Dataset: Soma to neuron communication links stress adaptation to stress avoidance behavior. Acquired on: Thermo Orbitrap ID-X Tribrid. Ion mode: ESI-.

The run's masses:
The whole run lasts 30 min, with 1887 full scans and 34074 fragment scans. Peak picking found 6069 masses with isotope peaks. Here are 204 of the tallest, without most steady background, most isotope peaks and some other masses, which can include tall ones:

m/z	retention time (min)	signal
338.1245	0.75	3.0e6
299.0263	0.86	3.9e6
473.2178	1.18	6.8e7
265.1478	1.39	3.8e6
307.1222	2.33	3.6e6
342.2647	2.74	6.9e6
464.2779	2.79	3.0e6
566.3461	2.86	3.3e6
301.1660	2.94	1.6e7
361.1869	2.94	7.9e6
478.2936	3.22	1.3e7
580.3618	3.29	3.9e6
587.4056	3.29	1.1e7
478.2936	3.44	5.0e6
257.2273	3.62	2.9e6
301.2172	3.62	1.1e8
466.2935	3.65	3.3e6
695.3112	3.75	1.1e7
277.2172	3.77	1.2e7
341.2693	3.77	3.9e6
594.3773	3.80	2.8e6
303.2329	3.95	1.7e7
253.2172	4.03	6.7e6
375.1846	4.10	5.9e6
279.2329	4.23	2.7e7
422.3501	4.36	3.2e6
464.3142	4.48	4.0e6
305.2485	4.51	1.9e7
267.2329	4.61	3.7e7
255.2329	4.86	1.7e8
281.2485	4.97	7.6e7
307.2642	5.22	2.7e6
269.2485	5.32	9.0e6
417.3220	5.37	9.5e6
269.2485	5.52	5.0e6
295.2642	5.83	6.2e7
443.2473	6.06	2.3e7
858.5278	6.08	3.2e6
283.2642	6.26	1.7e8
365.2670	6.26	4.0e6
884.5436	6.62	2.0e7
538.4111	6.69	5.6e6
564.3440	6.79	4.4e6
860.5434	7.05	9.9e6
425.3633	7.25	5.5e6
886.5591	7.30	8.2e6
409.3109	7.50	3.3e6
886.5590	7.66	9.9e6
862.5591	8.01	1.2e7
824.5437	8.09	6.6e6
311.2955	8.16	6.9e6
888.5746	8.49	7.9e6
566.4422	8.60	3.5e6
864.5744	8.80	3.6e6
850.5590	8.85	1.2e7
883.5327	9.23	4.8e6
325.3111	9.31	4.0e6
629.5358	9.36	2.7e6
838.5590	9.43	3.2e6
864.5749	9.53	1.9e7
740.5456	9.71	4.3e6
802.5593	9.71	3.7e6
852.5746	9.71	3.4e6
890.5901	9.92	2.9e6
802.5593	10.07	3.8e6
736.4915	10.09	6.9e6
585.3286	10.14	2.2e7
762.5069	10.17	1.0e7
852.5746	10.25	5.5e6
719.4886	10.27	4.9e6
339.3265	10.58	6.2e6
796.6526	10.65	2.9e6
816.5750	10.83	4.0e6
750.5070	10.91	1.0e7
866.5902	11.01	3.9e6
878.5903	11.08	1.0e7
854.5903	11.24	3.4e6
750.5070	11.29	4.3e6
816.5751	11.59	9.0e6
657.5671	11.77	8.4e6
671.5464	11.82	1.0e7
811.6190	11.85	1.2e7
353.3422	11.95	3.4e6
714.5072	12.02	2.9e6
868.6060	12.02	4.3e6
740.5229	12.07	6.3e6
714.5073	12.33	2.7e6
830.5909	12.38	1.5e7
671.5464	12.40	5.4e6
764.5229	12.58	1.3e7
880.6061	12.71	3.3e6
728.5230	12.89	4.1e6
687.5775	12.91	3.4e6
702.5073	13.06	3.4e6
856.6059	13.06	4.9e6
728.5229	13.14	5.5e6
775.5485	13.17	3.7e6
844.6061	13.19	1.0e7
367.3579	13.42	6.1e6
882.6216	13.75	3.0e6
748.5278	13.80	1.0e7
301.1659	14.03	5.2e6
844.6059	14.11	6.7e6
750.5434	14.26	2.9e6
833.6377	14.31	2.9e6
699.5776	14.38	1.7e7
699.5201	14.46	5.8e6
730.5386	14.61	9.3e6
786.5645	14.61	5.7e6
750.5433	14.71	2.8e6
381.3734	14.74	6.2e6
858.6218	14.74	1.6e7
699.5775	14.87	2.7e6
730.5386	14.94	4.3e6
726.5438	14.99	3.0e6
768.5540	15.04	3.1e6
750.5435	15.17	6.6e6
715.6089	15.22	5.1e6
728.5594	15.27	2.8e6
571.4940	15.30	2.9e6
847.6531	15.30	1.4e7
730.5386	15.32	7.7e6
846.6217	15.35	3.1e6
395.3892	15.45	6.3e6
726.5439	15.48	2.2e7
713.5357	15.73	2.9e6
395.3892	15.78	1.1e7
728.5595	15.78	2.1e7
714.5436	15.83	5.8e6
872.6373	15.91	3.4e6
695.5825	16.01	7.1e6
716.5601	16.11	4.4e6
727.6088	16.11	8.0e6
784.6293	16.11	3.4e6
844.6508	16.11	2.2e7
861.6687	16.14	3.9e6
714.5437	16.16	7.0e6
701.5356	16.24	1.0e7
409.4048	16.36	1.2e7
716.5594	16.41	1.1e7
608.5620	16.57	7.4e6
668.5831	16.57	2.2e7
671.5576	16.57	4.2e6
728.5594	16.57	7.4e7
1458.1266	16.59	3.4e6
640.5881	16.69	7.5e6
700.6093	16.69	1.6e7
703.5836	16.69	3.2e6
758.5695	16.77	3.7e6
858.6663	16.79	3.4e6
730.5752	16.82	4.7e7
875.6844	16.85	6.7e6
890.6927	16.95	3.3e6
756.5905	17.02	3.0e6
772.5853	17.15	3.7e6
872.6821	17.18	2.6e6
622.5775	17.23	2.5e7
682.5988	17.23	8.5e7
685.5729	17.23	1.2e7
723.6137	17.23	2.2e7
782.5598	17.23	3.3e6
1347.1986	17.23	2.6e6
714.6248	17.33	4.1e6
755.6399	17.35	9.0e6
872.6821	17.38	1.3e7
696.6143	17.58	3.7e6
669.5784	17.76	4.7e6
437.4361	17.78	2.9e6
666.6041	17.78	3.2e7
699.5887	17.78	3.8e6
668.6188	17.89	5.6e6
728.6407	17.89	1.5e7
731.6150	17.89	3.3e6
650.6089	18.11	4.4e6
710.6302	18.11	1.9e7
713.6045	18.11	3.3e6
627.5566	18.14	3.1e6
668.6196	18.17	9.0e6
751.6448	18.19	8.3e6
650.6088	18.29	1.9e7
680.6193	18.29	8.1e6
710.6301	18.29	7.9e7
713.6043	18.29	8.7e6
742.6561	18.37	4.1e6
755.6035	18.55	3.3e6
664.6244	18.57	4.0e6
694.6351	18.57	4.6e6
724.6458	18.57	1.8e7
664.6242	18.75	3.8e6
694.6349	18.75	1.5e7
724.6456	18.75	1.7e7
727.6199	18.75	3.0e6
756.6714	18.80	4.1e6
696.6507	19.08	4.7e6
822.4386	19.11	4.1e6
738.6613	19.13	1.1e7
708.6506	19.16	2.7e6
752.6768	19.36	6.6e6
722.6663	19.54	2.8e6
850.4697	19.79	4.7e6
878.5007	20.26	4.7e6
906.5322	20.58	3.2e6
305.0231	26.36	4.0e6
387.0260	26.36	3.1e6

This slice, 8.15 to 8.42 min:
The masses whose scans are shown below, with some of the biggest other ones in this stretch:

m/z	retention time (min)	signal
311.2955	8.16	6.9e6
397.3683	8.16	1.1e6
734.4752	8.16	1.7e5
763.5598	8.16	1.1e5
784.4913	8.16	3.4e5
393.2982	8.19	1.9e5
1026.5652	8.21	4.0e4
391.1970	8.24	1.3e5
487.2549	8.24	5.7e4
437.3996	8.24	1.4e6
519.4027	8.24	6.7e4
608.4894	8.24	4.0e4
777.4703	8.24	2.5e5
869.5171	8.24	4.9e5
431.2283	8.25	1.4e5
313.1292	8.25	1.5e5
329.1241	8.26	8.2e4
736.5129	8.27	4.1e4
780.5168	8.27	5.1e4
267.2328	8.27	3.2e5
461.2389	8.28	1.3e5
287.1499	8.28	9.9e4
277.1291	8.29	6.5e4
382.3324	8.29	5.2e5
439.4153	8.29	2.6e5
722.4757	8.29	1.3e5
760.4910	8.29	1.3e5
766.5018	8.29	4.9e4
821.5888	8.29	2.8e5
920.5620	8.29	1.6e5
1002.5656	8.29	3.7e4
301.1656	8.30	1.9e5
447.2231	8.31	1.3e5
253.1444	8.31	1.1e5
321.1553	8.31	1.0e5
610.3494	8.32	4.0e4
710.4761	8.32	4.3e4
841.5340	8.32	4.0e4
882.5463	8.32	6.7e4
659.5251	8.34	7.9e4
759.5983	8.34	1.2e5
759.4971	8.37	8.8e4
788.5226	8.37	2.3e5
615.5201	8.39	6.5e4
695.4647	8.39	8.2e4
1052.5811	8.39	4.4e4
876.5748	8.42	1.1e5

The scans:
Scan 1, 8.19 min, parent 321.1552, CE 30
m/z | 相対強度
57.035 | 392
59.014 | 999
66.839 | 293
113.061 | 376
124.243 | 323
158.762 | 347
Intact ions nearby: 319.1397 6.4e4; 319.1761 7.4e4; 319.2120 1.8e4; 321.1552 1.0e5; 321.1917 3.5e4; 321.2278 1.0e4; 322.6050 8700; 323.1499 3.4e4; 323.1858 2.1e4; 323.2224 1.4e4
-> Composition C14H25O8-; not identified further. This scan alone may not settle the call. Estimated probability 0.93.
Assigned peaks:
57.035 C3H5O-
59.014 C2H3O2-
113.061 C6H9O2-

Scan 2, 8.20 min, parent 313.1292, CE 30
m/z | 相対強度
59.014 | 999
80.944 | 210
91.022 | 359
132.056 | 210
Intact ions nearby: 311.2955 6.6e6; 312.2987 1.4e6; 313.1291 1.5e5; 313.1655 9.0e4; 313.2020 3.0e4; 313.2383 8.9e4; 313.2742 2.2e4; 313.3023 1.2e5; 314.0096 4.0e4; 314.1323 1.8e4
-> Best ion formula, uncertain: C15H21O7-. This scan alone may not settle the call. Estimated probability 0.75. The spectrum may be mixed.
Assigned peaks:
59.014 C2H3O2-

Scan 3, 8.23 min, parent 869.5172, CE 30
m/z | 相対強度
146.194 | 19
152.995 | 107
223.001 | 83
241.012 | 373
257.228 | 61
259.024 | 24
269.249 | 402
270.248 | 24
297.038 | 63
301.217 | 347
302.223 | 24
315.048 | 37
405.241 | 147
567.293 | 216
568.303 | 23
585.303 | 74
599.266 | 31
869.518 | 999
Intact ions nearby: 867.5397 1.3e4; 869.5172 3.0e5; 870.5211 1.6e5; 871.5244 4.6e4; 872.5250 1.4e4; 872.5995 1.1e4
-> Level 3: PI 17:0_20:5 | C46H79O13P | [M-H]-. Chain lengths come from the fragments; sn-positions and double-bond positions are open.
Assigned peaks:
152.995 C3H6O5P-
223.001 C6H8O7P-
241.012 C6H10O8P-
257.228 C19H29-
269.249 C17H33O2-
297.038 C9H14O9P-
301.217 C20H29O2-
315.048 C9H16O10P-
405.241 C20H38O6P-
567.293 C26H48O11P-
585.303 C26H50O12P-
869.518 C46H78O13P- (precursor)

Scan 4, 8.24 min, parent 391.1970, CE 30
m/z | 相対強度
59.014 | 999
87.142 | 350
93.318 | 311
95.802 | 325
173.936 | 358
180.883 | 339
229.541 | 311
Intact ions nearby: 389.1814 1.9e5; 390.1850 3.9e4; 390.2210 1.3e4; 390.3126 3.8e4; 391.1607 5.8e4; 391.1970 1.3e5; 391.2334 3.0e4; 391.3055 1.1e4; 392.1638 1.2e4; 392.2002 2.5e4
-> Best ion formula, uncertain: C18H31O9-. Much of the strong signal is not assigned to this ion.

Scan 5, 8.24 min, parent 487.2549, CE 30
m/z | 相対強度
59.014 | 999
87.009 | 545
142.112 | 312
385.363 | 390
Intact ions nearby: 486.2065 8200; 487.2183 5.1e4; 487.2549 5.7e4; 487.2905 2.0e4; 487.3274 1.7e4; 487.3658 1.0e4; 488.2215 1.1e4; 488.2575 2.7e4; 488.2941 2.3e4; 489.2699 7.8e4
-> Best ion formula, uncertain: C24H39O10-. This scan alone may not settle the call. Estimated probability 0.83. The spectrum may be mixed.
Assigned peaks:
59.014 C2H3O2-
87.009 C3H3O3-

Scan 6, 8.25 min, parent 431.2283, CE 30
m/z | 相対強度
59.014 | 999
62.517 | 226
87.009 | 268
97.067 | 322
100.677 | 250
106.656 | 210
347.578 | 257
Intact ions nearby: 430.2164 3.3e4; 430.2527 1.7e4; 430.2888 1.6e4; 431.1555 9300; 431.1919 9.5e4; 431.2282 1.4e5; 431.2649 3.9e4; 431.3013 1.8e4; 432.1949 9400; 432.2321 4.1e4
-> Best ion formula, uncertain: C21H35O9-. Estimated probability 0.87. The spectrum may be mixed.
Assigned peaks:
59.014 C2H3O2-
87.009 C3H3O3-
97.067 C6H9O-

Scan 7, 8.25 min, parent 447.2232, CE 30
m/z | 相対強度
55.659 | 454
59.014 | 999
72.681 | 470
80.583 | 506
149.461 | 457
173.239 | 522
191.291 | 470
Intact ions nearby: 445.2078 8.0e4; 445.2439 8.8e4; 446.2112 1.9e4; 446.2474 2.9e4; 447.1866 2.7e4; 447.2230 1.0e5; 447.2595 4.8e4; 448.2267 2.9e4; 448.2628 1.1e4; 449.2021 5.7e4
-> Best ion formula, uncertain: C21H35O10-. This scan alone may not settle the call. Much of the strong signal is not assigned to this ion.

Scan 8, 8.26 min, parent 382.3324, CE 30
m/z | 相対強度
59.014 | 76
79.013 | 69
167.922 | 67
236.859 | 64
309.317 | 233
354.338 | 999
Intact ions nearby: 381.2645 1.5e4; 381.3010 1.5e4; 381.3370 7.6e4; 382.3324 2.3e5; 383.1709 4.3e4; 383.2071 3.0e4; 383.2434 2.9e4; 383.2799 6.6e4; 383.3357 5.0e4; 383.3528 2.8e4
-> Ion C23H44NO3-, likely [M-H]- of C23H45NO3; structure open. Estimated probability 0.73.
Assigned peaks:
59.014 C2H3O2-
309.317 C21H41O- (C2H3NO2 lost)
354.338 C22H44NO2- (CO lost)

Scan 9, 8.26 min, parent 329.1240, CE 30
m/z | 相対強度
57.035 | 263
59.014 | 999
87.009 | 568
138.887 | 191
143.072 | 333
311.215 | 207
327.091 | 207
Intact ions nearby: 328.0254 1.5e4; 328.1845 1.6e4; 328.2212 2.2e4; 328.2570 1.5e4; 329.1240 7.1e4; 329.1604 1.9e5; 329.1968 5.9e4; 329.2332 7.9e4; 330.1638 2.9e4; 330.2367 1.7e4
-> Best ion formula, uncertain: C15H21O8-. This scan alone may not settle the call. Estimated probability 0.87. The spectrum may be mixed.
Assigned peaks:
57.035 C3H5O-
59.014 C2H3O2-
87.009 C3H3O3-
143.072 C7H11O3-

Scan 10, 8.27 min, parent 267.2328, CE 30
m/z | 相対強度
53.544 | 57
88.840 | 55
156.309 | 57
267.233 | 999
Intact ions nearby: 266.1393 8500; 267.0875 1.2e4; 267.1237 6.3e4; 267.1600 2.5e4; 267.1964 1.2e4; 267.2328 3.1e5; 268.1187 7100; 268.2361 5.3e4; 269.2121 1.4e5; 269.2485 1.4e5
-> Best ion formula, uncertain: C17H31O2-. Another ion of the same compound would help confirm this.

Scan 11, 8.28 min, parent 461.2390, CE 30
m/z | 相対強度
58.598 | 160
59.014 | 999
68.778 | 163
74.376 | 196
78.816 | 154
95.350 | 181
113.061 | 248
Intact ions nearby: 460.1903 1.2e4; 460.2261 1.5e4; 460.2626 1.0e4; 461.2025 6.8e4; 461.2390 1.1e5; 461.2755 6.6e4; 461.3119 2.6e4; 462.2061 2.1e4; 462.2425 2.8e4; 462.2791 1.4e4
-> Composition C22H37O10-; not identified further. Estimated probability 0.93. The spectrum may be mixed.
Assigned peaks:
59.014 C2H3O2-
113.061 C6H9O2-

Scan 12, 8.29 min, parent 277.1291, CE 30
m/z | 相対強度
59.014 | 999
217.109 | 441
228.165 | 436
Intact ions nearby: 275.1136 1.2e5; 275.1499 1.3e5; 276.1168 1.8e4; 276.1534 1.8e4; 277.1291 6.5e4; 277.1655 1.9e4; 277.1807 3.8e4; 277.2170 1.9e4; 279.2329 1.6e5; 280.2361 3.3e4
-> Composition C12H21O7-; not identified further. Estimated probability 0.96.
Assigned peaks:
59.014 C2H3O2-
217.109 C10H17O5- (C2H4O2 lost)

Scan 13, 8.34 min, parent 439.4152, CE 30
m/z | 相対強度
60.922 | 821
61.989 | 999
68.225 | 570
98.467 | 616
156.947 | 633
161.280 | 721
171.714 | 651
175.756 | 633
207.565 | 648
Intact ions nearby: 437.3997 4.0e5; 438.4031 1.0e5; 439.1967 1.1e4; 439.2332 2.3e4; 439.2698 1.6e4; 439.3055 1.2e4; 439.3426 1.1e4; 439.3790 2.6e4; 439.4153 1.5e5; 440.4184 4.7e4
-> Best ion formula, uncertain: C28H55O3-. Much of the strong signal is not assigned to this ion.

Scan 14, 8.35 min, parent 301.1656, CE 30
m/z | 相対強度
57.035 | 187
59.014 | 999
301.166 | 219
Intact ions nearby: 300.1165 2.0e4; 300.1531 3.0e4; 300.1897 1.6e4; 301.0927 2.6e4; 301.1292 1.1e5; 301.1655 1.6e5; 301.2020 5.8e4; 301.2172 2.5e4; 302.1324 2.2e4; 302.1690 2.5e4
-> Composition C15H25O6-; not identified further. This scan alone may not settle the call. Estimated probability 0.97. The spectrum may be mixed.
Assigned peaks:
57.035 C3H5O-
59.014 C2H3O2-
301.166 C15H25O6- (precursor)

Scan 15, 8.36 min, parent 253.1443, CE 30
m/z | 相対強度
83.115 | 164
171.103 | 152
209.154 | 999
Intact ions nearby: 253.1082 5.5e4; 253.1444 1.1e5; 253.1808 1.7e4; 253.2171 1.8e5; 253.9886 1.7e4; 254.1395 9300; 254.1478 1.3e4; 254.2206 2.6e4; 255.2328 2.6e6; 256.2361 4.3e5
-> Ion C14H21O4-, likely [M-H]- of C14H22O4; structure open. Estimated probability 0.80. The spectrum may be mixed.
Candidates for C14H22O4 [M-H]-, with the chance of each:
C=C1C(=O)OC(CCCCCCCC)C1C(=O)O, p=26%
4-methyl-2-octyl-5-oxo-2H-furan-3-carboxylic acid, CCCCCCCCC1OC(=O)C(C)=C1C(=O)O, p=4%
something else, p=70%
Assigned peaks:
171.103 C9H15O3- (C5H6O lost)
209.154 C13H21O2- (CO2 lost)

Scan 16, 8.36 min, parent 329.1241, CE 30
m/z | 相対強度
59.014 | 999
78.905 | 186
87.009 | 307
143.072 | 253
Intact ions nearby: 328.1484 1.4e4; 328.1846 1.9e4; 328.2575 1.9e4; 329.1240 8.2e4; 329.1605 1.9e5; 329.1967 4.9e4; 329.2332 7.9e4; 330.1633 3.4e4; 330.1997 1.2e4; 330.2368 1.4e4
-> Best ion formula, uncertain: C15H21O8-. This scan alone may not settle the call. Estimated probability 0.79. The spectrum may be mixed.
Assigned peaks:
59.014 C2H3O2-
87.009 C3H3O3-
143.072 C7H11O3-

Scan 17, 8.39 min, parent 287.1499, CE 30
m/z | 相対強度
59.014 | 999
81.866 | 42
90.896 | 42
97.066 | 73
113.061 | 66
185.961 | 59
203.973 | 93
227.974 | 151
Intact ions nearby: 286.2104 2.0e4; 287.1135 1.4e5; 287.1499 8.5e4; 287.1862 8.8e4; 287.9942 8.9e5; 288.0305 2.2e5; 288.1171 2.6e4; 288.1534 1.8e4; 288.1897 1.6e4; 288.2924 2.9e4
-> Best ion formula, uncertain: C14H23O6-. Estimated probability 0.57. The spectrum may be mixed.
Assigned peaks:
59.014 C2H3O2-
97.066 C6H9O-
113.061 C6H9O2-

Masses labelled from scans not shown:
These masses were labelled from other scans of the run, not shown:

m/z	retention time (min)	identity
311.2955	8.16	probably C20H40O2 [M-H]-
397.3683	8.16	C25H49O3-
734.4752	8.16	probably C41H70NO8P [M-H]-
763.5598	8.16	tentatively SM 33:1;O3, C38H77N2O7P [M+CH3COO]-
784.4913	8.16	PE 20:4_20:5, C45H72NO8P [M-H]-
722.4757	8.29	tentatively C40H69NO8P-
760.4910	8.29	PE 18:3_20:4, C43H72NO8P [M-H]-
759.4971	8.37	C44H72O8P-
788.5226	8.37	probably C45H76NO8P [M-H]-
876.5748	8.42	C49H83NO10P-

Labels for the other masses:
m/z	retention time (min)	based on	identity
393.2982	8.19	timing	probably [M-H+CH3COONa]- of the molecule that gives 311.2955 (C20H40O2)
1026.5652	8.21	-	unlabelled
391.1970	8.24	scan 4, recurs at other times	tentatively C18H31O9- (the spectrum may be mixed) (perhaps background, or a peak's tail)
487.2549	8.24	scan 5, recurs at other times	tentatively C24H39O10- (the spectrum may be mixed) (perhaps background, or a peak's tail)
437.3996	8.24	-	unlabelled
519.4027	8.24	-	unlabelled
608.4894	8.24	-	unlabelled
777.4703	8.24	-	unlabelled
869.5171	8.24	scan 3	PI 17:0_20:5, C46H79O13P [M-H]-
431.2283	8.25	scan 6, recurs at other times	tentatively C21H35O9- (the spectrum may be mixed) (perhaps background, or a peak's tail)
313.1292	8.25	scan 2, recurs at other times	tentatively C15H21O7- (the spectrum may be mixed) (perhaps background, or a peak's tail)
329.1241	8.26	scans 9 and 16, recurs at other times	tentatively C15H21O8- (the spectrum may be mixed) (perhaps background, or a peak's tail)
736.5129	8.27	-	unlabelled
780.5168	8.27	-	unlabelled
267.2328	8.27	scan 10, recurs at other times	tentatively C17H31O2- (perhaps background, or a peak's tail)
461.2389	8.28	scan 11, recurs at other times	C22H37O10- (the spectrum may be mixed) (perhaps background, or a peak's tail)
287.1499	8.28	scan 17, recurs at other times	tentatively C14H23O6- (the spectrum may be mixed) (perhaps background, or a peak's tail)
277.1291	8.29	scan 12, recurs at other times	C12H21O7- (perhaps background, or a peak's tail)
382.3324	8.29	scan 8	probably C23H45NO3 [M-H]-
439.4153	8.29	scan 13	tentatively C28H55O3- (the spectrum may be mixed)
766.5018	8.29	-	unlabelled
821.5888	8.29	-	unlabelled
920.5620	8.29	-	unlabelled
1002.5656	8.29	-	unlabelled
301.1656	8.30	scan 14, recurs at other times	probably C15H25O6- (the spectrum may be mixed) (perhaps background, or a peak's tail)
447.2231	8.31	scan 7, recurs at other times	tentatively C21H35O10- (the spectrum may be mixed) (perhaps background, or a peak's tail)
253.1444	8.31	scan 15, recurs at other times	probably C14H22O4 [M-H]- (the spectrum may be mixed) (perhaps background, or a peak's tail)
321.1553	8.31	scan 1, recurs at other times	probably C14H25O8- (perhaps background, or a peak's tail)
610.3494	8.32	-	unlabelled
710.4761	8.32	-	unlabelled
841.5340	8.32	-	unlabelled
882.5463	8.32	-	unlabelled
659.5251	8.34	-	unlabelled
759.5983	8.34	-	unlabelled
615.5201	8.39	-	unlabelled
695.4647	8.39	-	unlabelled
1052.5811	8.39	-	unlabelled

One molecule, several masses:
- At 8.16 min, 2 masses probably come from one molecule, C20H40O2: 311.2955 [M-H]- and 393.2982 [M-H+CH3COONa]-.